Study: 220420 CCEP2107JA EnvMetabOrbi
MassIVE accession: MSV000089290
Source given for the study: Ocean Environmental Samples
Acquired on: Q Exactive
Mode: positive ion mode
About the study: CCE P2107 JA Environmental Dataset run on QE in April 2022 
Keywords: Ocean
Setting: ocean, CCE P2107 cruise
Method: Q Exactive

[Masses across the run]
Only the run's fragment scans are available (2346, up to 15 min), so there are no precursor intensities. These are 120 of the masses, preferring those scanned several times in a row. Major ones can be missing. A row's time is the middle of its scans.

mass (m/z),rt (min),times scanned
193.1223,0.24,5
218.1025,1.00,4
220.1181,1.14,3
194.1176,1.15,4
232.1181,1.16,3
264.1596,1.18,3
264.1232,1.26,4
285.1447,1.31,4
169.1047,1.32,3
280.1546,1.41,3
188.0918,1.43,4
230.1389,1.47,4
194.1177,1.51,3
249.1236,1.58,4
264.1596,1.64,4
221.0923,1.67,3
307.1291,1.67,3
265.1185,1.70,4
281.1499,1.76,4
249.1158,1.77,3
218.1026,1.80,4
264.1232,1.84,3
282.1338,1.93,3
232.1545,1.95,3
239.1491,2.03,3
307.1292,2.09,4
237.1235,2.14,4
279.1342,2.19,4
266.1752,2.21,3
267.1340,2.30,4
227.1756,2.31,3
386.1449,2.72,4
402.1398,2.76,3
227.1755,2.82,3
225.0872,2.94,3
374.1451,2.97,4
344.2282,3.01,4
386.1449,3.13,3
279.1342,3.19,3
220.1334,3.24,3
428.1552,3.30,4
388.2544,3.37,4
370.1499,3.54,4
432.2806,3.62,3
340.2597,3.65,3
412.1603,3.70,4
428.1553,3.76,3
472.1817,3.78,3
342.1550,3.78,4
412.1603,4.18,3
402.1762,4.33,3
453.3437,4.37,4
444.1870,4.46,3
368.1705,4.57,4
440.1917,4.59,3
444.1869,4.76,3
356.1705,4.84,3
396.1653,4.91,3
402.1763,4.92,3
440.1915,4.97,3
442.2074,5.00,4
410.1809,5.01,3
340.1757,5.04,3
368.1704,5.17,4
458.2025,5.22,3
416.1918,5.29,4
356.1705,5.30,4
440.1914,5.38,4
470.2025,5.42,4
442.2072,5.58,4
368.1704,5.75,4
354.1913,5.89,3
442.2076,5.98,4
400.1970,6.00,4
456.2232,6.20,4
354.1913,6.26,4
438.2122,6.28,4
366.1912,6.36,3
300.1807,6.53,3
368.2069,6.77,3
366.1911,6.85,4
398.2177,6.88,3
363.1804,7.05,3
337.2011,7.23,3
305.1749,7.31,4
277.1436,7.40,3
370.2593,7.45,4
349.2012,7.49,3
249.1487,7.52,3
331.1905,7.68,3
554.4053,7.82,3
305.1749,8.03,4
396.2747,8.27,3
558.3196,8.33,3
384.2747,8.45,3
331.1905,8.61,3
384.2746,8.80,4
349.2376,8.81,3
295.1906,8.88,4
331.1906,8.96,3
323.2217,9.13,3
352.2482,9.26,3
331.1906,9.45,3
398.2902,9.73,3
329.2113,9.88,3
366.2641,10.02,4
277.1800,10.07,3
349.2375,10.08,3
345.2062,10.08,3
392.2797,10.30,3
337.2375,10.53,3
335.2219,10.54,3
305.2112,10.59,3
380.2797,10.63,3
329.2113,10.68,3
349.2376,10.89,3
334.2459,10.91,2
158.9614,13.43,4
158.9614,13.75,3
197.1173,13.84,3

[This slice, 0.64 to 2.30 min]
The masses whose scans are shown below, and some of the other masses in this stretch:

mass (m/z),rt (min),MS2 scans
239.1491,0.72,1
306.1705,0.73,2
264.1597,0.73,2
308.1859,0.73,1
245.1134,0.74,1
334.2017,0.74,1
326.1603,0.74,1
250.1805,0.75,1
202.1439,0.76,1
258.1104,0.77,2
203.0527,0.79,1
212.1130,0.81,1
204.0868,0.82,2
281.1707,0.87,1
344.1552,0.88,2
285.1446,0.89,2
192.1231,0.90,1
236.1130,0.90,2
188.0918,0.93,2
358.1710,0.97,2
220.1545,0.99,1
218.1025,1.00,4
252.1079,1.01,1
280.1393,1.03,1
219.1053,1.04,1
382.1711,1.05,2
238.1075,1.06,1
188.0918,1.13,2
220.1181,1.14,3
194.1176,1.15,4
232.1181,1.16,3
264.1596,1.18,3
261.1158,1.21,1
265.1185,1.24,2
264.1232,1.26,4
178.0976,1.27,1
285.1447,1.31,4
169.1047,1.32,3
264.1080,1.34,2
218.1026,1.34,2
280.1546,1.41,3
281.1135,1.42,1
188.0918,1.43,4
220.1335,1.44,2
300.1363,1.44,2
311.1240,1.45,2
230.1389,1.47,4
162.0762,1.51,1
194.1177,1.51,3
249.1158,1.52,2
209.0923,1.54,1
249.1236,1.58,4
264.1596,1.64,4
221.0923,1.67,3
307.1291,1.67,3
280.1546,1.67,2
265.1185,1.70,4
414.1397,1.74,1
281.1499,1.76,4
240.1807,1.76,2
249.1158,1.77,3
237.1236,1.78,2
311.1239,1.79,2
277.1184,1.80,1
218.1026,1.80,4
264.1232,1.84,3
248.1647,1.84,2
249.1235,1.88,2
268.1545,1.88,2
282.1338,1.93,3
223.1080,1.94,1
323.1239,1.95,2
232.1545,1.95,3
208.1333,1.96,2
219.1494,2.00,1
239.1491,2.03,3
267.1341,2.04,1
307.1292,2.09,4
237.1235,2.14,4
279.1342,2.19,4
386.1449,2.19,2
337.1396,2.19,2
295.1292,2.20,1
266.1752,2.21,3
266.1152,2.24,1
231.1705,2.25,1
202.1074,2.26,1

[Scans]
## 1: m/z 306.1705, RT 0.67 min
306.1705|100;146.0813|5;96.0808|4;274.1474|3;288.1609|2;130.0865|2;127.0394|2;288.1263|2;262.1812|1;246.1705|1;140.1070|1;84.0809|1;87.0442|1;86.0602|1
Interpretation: Ion formula probably C17H24NO4+.
Fragment ions: 84.0809 C5H10N+; 86.0602 C4H8NO+; 87.0442 C4H7O2+; 96.0808 C6H10N+; 127.0394 C6H7O3+; 130.0865 C6H12NO2+; 140.1070 C8H14NO+; 146.0813 C6H12NO3+; 262.1812 C16H24NO2+ (loss of CO2); 306.1705 C17H24NO4+ (precursor)

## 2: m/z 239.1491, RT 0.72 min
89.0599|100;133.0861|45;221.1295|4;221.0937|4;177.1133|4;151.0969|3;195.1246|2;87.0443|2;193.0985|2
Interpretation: [M+H]+ of C10H22O6; probably pentaethylene glycol, OCCOCCOCCOCCOCCO or a near isomer. Likely class: Organooxygen compounds.
Chance of each structure for C10H22O6 [M+H]+: pentaethylene glycol, OCCOCCOCCOCCOCCO, p=42%; other, p=58%
Fragment ions: 89.0599 C4H9O2+

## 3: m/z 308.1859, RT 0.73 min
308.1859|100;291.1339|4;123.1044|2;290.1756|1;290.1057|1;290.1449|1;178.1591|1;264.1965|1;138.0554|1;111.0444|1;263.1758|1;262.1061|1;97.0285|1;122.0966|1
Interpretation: Ion formula probably C17H26NO4+.
Fragment ions: 97.0285 C5H5O2+; 111.0444 C6H7O2+; 122.0966 C8H12N+; 138.0554 C7H8NO2+; 178.1591 C12H20N+; 264.1965 C16H26NO2+ (loss of CO2); 290.1756 C17H24NO3+ (loss of H2O); 308.1859 C17H26NO4+ (precursor)

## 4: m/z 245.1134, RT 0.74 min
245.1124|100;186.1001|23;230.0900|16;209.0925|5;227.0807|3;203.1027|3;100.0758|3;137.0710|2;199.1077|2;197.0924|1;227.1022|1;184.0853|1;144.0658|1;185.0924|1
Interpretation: [M+H]+ of C10H16N2O5, probably Palythine, COC1=C(NCC(=O)O)CC(O)(CO)CC1=N. Likely class: Carboxylic acids and derivatives.
Chance of each structure for C10H16N2O5 [M+H]+: Palythine, COC1=C(NCC(=O)O)CC(O)(CO)CC1=N, p=77%; other, p=23%
Fragment ions: 100.0758 C5H10NO+; 137.0710 C7H9N2O+; 144.0658 C6H10NO3+; 185.0924 C8H13N2O3+ from *NC1=C(OC)C(=N)CC(O)(CO)C1; 197.0924 C9H13N2O3+ (loss of CH4O2); 199.1077 C9H15N2O3+ (loss of CH2O2); 203.1027 C8H15N2O4+ (loss of C2H2O); 209.0925 C10H13N2O3+ (loss of 2 H2O); 227.1022 C10H15N2O4+ (loss of H2O); 230.0900 C9H14N2O5+•; 245.1124 C10H17N2O5+ (precursor)

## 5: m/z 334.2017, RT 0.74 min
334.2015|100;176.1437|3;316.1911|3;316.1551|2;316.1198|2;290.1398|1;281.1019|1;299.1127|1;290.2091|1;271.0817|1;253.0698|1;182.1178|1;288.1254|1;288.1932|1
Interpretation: Ion formula probably C19H28NO4+.
Fragment ions: 176.1437 C12H18N+; 182.1178 C10H16NO2+; 290.1398 C16H20NO4+ (loss of C3H8); 316.1911 C19H26NO3+ (loss of H2O); 334.2015 C19H28NO4+ (precursor)

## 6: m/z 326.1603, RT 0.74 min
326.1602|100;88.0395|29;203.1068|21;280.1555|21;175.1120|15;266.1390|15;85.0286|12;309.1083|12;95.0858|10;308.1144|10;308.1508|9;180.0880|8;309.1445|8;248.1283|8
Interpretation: C16H24NO6+; most likely C16H23NO6 as [M+H]+. No structure assigned. Likely class: Carboxylic acids and derivatives.
Fragment ions: 85.0286 C4H5O2+; 88.0395 C3H6NO2+; 95.0858 C7H11+; 175.1120 C12H15O+; 203.1068 C13H15O2+; 248.1283 C14H18NO3+ (loss of C2H6O3); 266.1390 C14H20NO4+ (loss of C2H4O2); 280.1555 C15H22NO4+ (loss of CH2O2); 326.1602 C16H24NO6+ (precursor)

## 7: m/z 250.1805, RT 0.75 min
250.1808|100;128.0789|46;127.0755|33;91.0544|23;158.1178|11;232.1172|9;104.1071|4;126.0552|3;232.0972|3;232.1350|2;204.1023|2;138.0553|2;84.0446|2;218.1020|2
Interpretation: Ion formula probably C15H24NO2+.
Chance of each structure for C15H23NO2 [M+H]+: 6-(1-phenylpropan-2-ylamino)hexanoic acid, CC(Cc1ccccc1)NCCCCCC(=O)O, p=10%; other, p=90%
Fragment ions: 91.0544 C7H7+; 104.1071 C5H14NO+; 126.0552 C6H8NO2+; 127.0755 C7H11O2+; 138.0553 C7H8NO2+; 158.1178 C8H16NO2+ (loss of C7H8); 250.1808 C15H24NO2+ (precursor)

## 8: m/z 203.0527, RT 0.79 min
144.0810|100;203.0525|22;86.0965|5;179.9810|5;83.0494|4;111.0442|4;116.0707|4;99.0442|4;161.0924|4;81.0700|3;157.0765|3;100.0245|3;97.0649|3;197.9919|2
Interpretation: Ion formula probably C6H12NaO6+. This scan alone may not settle the call. Some main peaks are unassigned, so the spectrum may be mixed.

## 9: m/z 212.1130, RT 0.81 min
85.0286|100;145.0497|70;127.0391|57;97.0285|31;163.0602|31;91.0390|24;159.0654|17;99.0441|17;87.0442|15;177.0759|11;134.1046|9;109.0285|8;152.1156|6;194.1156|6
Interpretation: C7H18NO6+; most likely C7H14O6 as [M+NH4]+. No structure assigned.
Fragment ions: 85.0286 C4H5O2+; 87.0442 C4H7O2+; 91.0390 C3H7O3+; 97.0285 C5H5O2+; 99.0441 C5H7O2+; 109.0285 C6H5O2+; 127.0391 C6H7O3+; 145.0497 C6H9O4+; 159.0654 C7H11O4+ (loss of 2 H2O + NH3); 163.0602 C6H11O5+; 177.0759 C7H13O5+ (loss of H2O + NH3)

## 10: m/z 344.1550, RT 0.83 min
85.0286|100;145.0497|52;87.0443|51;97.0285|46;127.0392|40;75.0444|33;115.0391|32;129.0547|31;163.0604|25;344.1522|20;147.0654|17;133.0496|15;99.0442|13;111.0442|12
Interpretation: C12H26NO10+; most likely C12H22O10 as [M+NH4]+. No structure assigned. Likely class: Organooxygen compounds.
Fragment ions: 75.0444 C3H7O2+; 85.0286 C4H5O2+; 87.0443 C4H7O2+; 97.0285 C5H5O2+; 99.0442 C5H7O2+; 111.0442 C6H7O2+; 115.0391 C5H7O3+; 127.0392 C6H7O3+; 129.0547 C6H9O3+; 133.0496 C5H9O4+; 145.0497 C6H9O4+; 147.0654 C6H11O4+; 163.0604 C6H11O5+; 344.1522 C12H26NO10+ (precursor)

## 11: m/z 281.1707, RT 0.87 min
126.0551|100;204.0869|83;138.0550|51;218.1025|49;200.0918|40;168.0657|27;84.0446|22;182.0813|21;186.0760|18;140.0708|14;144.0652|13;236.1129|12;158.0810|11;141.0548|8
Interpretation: C11H25N2O6+; most likely C11H21NO6 as [M+NH4]+. No structure assigned. Likely class: Organooxygen compounds.
Chance of each structure for C11H21NO6 [M+NH4]+: CC(=O)NC1C(OC(C)C)OC(CO)C(O)C1O, p=41%; CCCOC1OC(CO)C(O)C(O)C1NC(C)=O, p=26%; other, p=33%
Fragment ions: 84.0446 C4H6NO+; 126.0551 C6H8NO2+; 138.0550 C7H8NO2+; 140.0708 C7H10NO2+; 141.0548 C7H9O3+; 144.0652 C6H10NO3+; 168.0657 C8H10NO3+; 182.0813 C9H12NO3+; 186.0760 C8H12NO4+; 200.0918 C9H14NO4+; 204.0869 C8H14NO5+; 218.1025 C9H16NO5+; 236.1129 C9H18NO6+ (loss of C2H7N)

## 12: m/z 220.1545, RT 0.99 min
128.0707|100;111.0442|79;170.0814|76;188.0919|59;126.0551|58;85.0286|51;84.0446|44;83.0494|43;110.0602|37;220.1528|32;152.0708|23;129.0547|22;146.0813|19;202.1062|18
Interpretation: C10H22NO4+; most likely C10H21NO4 as [M+H]+. No structure assigned.

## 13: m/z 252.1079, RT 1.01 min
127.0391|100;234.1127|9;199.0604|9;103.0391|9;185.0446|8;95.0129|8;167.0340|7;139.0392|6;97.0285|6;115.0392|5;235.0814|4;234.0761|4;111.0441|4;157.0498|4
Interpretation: C9H18NO7+; most likely C9H14O7 as [M+NH4]+. No structure assigned.
Chance of each structure for C9H14O7 [M+NH4]+: COC(=O)C1OCOC2C(CO)OCOC12, p=10%; other, p=90%
Fragment ions: 95.0129 C5H3O2+; 97.0285 C5H5O2+; 103.0391 C4H7O3+; 115.0392 C5H7O3+; 127.0391 C6H7O3+; 139.0392 C7H7O3+; 167.0340 C8H7O4+; 185.0446 C8H9O5+; 199.0604 C9H11O5+ (loss of 2 H2O + NH3); 235.0814 C9H15O7+ (loss of NH3)

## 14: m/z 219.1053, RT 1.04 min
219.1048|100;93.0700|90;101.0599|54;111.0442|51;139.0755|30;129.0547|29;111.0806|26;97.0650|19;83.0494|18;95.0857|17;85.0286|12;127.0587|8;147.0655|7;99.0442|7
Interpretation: Ion formula probably C10H19O3S+. The call may need more than this one scan.
Fragment ions: 83.0494 C5H7O+; 85.0286 C4H5O2+; 93.0700 C7H9+; 95.0857 C7H11+; 97.0650 C6H9O+; 99.0442 C5H7O2+; 101.0599 C5H9O2+; 111.0442 C6H7O2+; 111.0806 C7H11O+; 127.0587 C7H11S+ (loss of C3H8O3); 129.0547 C6H9O3+ (loss of C4H10S); 139.0755 C8H11O2+; 219.1048 C10H19O3S+ (precursor)

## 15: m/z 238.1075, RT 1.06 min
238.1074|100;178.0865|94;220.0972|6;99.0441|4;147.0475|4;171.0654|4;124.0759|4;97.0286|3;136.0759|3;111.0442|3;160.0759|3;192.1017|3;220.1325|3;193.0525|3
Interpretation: C12H16NO4+; most likely C12H15NO4 as [M+H]+. No structure assigned.
Fragment ions: 99.0441 C5H7O2+; 124.0759 C7H10NO+; 171.0654 C8H11O4+ (loss of C4H5N); 178.0865 C10H12NO2+ (loss of C2H4O2); 220.0972 C12H14NO3+ (loss of H2O); 238.1074 C12H16NO4+ (precursor)

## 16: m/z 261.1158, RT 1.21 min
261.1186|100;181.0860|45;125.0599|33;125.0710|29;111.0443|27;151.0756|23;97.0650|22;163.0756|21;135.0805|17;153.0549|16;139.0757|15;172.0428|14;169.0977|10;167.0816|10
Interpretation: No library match. No confident formula. Fragments with one fitting formula: 139.0757 C8H11O2+, 125.0599 C7H9O2+, 111.0443 C6H7O2+, 97.0650 C6H9O+.

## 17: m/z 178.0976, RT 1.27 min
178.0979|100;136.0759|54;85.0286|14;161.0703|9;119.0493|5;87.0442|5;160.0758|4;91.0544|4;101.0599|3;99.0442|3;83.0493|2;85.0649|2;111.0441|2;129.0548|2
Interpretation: Composition C9H12N3O+; not identified further.
Fragment ions: 83.0493 C5H7O+ (loss of C4H5N3); 91.0544 C7H7+ (loss of C2H5N3O); 119.0493 C8H7O+ (loss of CH5N3); 136.0759 C8H10NO+ (loss of CH2N2); 161.0703 C9H9N2O+ (loss of NH3); 178.0979 C9H12N3O+ (precursor)

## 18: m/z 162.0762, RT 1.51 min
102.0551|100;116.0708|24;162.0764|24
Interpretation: C6H12NO4+; most likely C6H11NO4 as [M+H]+. No structure assigned. Likely class: Carboxylic acids and derivatives.
Chance of each structure for C6H11NO4 [M+H]+: 3-(2-carboxyethylamino)propanoic acid, O=C(O)CCNCCC(=O)O, p=15%; methyl glutamate, COC(=O)C(N)CCC(=O)O, p=5%; 3-(methylamino)pentanedioic acid, CNC(CC(=O)O)CC(=O)O, p=4%; other, p=76%
Fragment ions: 102.0551 C4H8NO2+ (loss of C2H4O2); 116.0708 C5H10NO2+ (loss of CH2O2); 162.0764 C6H12NO4+ (precursor)

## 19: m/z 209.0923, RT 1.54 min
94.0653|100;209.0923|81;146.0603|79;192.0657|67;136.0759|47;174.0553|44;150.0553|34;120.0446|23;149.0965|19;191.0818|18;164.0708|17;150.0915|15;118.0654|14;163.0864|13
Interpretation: [M+H]+ of C10H12N2O3. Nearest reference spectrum Kynurenine, Nc1ccccc1C(=O)CC(N)C(=O)O; the fit is partial, so an isomer is as likely. (Organooxygen compounds).
Fragment ions: 94.0653 C6H8N+; 118.0654 C8H8N+ (loss of C2H5NO3); 120.0446 C7H6NO+ (loss of C3H7NO2); 136.0759 C8H10NO+ (loss of C2H3NO2); 146.0603 C9H8NO+ (loss of CH5NO2); 150.0553 C8H8NO2+ (loss of C2H5NO); 163.0864 C9H11N2O+ (loss of CH2O2); 164.0708 C9H10NO2+ (loss of CH3NO); 174.0553 C10H8NO2+ (loss of H2O + NH3); 192.0657 C10H10NO3+ (loss of NH3); 209.0923 C10H13N2O3+ (precursor)

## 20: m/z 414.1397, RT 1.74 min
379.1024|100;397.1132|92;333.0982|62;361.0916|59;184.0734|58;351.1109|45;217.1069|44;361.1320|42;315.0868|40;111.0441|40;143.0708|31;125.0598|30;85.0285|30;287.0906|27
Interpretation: Level 4: C18H24NO10+.
Fragment ions: 85.0285 C4H5O2+; 111.0441 C6H7O2+; 125.0598 C7H9O2+; 143.0708 C7H11O3+; 217.1069 C10H17O5+; 315.0868 C17H15O6+; 361.0916 C18H17O8+ (loss of 2 H2O + NH3); 379.1024 C18H19O9+ (loss of H2O + NH3); 397.1132 C18H21O10+ (loss of NH3)

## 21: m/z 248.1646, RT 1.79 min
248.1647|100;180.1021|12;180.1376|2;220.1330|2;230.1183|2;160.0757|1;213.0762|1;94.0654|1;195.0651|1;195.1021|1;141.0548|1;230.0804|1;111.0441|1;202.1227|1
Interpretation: Composition C15H22NO2+; not identified further.
Fragment ions: 94.0654 C6H8N+; 111.0441 C6H7O2+; 160.0757 C10H10NO+ (loss of C5H12O); 180.1021 C10H14NO2+ (loss of C5H8); 180.1376 C11H18NO+ (loss of C4H4O); 202.1227 C13H16NO+ (loss of C2H6O); 220.1330 C13H18NO2+ (loss of C2H4); 248.1647 C15H22NO2+ (precursor)

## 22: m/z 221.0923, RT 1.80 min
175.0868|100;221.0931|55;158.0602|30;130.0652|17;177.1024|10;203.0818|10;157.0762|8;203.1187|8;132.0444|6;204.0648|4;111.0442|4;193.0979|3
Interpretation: Tentatively Oxindolylalanine, NC(CC1C(=O)Nc2ccccc21)C(=O)O (C11H12N2O3, [M+H]+).
Chance of each structure for C11H12N2O3 [M+H]+: Oxindolylalanine, NC(CC1C(=O)Nc2ccccc21)C(=O)O, p=63%; O=C(O)C1CC2c3ccccc3NOC2N1, p=4%; 2-(3-amino-2-oxo-3,4-dihydro-1H-quinolin-4-yl)acetic acid, NC1C(=O)Nc2ccccc2C1CC(=O)O, p=4%; O=C(O)C1CC2(O)c3ccccc3NC2N1, p=3%; other, p=26%
Fragment ions: 130.0652 C9H8N+ (loss of C2H5NO3); 132.0444 C8H6NO+ (loss of C3H7NO2); 157.0762 C10H9N2+ (loss of CH2O2 + H2O); 158.0602 C10H8NO+ (loss of CH5NO2); 175.0868 C10H11N2O+ (loss of CH2O2); 177.1024 C10H13N2O+ (loss of CO2); 203.0818 C11H11N2O2+ (loss of H2O); 221.0931 C11H13N2O3+ (precursor)

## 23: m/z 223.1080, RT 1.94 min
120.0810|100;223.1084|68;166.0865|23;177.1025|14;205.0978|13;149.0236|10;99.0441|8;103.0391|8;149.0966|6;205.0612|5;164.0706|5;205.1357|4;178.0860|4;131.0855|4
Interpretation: Composition C11H15N2O3+; not identified further. Likely class: Carboxylic acids and derivatives.
Fragment ions: 99.0441 C5H7O2+; 103.0391 C4H7O3+; 120.0810 C8H10N+; 149.0236 C8H5O3+ (loss of C3H10N2); 149.0966 C10H13O+ (loss of CH2N2O2); 164.0706 C9H10NO2+ (loss of C2H5NO); 166.0865 C9H12NO2+ (loss of C2H3NO); 177.1025 C10H13N2O+ (loss of CH2O2); 178.0860 C10H12NO2+ (loss of CH3NO); 205.0978 C11H13N2O2+ (loss of H2O); 223.1084 C11H15N2O3+ (precursor)

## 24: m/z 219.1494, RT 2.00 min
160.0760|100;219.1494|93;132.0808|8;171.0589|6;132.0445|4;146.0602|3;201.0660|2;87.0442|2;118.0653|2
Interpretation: Composition C13H19N2O+; not identified further. Likely class: Indoles and derivatives.
Chance of each structure: Cinobufotenine, C[N+](C)(C)CCc1c[nH]c2ccc(O)cc12 as [M]+, p=18%; N-despropyl ropinirole, CCCNCCc1cccc2c1CC(=O)N2 as [M+H]+, p=3%; other, p=79%
Fragment ions: 132.0445 C8H6NO+ (loss of C5H13N); 132.0808 C9H10N+ (loss of C4H9NO); 160.0760 C10H10NO+ (loss of C3H9N); 219.1494 C13H19N2O+ (precursor)

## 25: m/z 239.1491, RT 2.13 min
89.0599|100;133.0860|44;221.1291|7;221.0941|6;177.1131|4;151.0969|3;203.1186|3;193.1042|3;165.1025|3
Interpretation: Tentatively pentaethylene glycol, OCCOCCOCCOCCOCCO (C10H22O6, [M+H]+). Likely class: Organooxygen compounds.
Chance of each structure for C10H22O6 [M+H]+: pentaethylene glycol, OCCOCCOCCOCCOCCO, p=52%; other, p=48%
Fragment ions: 89.0599 C4H9O2+

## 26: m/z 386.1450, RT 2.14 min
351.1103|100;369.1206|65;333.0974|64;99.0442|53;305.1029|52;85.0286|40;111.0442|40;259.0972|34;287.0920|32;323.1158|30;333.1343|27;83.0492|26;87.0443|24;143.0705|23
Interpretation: C17H24NO9+; most likely C17H20O9 as [M+NH4]+. No structure assigned.
Fragment ions: 83.0492 C5H7O+; 85.0286 C4H5O2+; 87.0443 C4H7O2+; 99.0442 C5H7O2+; 111.0442 C6H7O2+; 143.0705 C7H11O3+; 259.0972 C15H15O4+; 287.0920 C16H15O5+; 305.1029 C16H17O6+; 333.0974 C17H17O7+ (loss of 2 H2O + NH3)

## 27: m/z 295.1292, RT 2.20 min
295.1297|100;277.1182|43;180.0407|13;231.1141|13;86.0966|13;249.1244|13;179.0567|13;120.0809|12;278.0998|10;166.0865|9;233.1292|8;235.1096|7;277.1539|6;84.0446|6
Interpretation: C14H19N2O5+; most likely C14H18N2O5 as [M+H]+. No structure assigned.
Fragment ions: 84.0446 C4H6NO+; 86.0966 C5H12N+; 120.0809 C8H10N+; 166.0865 C9H12NO2+; 233.1292 C13H17N2O2+ (loss of CH2O3); 249.1244 C13H17N2O3+ (loss of CH2O2); 277.1182 C14H17N2O4+ (loss of H2O); 295.1297 C14H19N2O5+ (precursor)

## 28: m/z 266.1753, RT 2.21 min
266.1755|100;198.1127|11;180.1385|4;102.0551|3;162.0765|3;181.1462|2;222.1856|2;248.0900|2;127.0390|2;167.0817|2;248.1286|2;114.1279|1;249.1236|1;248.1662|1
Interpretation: C15H24NO3+; most likely C15H23NO3 as [M+H]+. No structure assigned. This scan alone may not settle the call.
Chance of each structure: CC(C)=CCCC(C)=CCN1C(=O)CCC1C(=O)O as [M+H]+ (in silico), p=14%; N-geranyl-L-glutamic acid, CC(C)=CCCC(C)=CCNC(CCC(=O)O)C(=O)O as [M+H-H2O]+, p=8%; CC(C)=CCCC(C)=CCN1CC(C(=O)O)CC1=O as [M+H]+, p=3%; other, p=75%
Fragment ions: 102.0551 C4H8NO2+; 114.1279 C7H16N+; 127.0390 C6H7O3+; 180.1385 C11H18NO+ (loss of C4H6O2); 198.1127 C10H16NO3+ (loss of C5H8); 222.1856 C14H24NO+ (loss of CO2); 266.1755 C15H24NO3+ (precursor)

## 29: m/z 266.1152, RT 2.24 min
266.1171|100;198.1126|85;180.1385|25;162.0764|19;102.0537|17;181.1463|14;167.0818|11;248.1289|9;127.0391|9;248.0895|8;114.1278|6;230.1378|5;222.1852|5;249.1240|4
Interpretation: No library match. No confident formula. Fragments with one fitting formula: 167.0818 C8H11N2O2+, 162.0764 C6H12NO4+, 127.0391 C6H7O3+, 114.1278 C7H16N+.

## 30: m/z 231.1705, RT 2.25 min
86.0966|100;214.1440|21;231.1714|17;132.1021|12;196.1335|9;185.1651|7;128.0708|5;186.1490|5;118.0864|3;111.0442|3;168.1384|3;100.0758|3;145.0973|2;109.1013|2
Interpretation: C11H23N2O3+; most likely C11H22N2O3 as [M+H]+. No structure assigned. Likely class: Carboxylic acids and derivatives.
Fragment ions: 86.0966 C5H12N+; 128.0708 C6H10NO2+; 132.1021 C6H14NO2+ (loss of C5H9NO); 185.1651 C10H21N2O+ (loss of CH2O2); 186.1490 C10H20NO2+ (loss of CH3NO); 196.1335 C11H18NO2+ (loss of H2O + NH3); 214.1440 C11H20NO3+ (loss of NH3); 231.1714 C11H23N2O3+ (precursor)

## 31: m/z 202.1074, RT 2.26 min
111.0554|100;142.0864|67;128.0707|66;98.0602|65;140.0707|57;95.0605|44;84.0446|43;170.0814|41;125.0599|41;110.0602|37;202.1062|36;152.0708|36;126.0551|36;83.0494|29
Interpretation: Composition C9H16NO4+; not identified further.
Fragment ions: 83.0494 C5H7O+; 84.0446 C4H6NO+; 98.0602 C5H8NO+; 110.0602 C6H8NO+ (loss of C3H8O3); 125.0599 C7H9O2+ (loss of C2H7NO2); 126.0551 C6H8NO2+ (loss of C3H8O2); 128.0707 C6H10NO2+ (loss of C3H6O2); 140.0707 C7H10NO2+ (loss of C2H6O2); 142.0864 C7H12NO2+ (loss of C2H4O2); 152.0708 C8H10NO2+; 170.0814 C8H12NO3+ (loss of CH4O); 202.1062 C9H16NO4+ (precursor)

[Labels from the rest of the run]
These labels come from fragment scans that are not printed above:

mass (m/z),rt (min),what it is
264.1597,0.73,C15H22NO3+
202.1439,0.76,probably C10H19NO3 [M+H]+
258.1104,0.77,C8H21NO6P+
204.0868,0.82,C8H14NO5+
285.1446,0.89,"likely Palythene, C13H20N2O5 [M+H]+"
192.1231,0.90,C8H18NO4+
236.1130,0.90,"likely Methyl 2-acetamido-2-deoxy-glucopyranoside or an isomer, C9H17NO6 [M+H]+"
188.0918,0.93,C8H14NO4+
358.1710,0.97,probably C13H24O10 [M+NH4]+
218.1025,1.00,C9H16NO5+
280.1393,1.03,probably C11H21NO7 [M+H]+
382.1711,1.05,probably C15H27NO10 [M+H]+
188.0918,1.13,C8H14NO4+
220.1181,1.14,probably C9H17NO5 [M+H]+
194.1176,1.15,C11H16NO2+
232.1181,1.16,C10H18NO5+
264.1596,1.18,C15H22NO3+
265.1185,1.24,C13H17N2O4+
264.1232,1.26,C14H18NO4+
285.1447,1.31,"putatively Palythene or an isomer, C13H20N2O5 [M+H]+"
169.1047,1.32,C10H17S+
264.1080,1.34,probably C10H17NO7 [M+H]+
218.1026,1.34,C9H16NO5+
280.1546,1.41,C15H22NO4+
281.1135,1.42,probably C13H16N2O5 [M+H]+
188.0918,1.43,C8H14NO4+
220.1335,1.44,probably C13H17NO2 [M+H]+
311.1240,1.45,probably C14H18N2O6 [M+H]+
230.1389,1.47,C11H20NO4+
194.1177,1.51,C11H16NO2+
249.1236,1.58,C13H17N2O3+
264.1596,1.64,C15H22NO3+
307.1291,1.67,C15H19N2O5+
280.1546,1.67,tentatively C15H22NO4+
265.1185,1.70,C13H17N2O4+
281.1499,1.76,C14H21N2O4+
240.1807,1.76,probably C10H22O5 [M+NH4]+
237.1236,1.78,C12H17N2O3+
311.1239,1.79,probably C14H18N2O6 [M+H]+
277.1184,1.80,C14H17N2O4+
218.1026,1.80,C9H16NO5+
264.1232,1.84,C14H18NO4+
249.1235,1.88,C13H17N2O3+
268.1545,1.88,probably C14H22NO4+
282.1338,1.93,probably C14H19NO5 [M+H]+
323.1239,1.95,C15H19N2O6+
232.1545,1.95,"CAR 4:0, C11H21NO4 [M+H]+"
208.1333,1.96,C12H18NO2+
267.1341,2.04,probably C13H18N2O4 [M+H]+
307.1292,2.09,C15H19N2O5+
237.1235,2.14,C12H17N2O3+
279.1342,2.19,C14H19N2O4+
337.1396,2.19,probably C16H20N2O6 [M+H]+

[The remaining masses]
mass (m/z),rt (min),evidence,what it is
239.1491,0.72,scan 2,"likely pentaethylene glycol or an isomer, C10H22O6 [M+H]+, usually a lab contaminant"
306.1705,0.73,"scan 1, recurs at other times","tentatively C17H24NO4+ (perhaps background, or a peak's tail)"
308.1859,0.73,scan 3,tentatively C17H26NO4+
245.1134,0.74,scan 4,"likely Palythine, C10H16N2O5 [M+H]+"
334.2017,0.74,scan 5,tentatively C19H28NO4+
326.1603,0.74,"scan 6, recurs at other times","probably C16H23NO6 [M+H]+ (perhaps background, or a peak's tail)"
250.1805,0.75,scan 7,tentatively C15H24NO2+
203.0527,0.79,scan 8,tentatively C6H12NaO6+ (the spectrum may be mixed)
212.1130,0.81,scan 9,probably C7H14O6 [M+NH4]+
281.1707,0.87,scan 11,probably C11H21NO6 [M+NH4]+
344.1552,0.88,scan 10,probably C12H22O10 [M+NH4]+
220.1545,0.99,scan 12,probably C10H21NO4 [M+H]+
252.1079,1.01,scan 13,probably C9H14O7 [M+NH4]+
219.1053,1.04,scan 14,tentatively C10H19O3S+
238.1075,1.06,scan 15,probably C12H15NO4 [M+H]+
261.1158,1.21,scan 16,unknown
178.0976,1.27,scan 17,C9H12N3O+
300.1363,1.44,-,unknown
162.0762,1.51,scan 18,probably C6H11NO4 [M+H]+
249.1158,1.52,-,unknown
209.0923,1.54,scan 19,"tentatively Kynurenine or an isomer, C10H12N2O3 [M+H]+"
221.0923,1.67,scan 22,"tentatively Oxindolylalanine, C11H12N2O3 [M+H]+"
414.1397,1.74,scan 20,C18H24NO10+
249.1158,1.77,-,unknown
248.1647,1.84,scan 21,C15H22NO2+
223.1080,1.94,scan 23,C11H15N2O3+
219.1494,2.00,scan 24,C13H19N2O+
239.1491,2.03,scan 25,"tentatively pentaethylene glycol, C10H22O6 [M+H]+, usually a lab contaminant"
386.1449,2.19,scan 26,probably C17H20O9 [M+NH4]+
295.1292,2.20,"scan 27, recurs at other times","probably C14H18N2O5 [M+H]+ (perhaps background, or a peak's tail)"
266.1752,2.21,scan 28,probably C15H23NO3 [M+H]+
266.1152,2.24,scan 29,unknown
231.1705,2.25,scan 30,probably C11H22N2O3 [M+H]+
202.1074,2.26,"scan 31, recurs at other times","C9H16NO4+ (perhaps background, or a peak's tail)"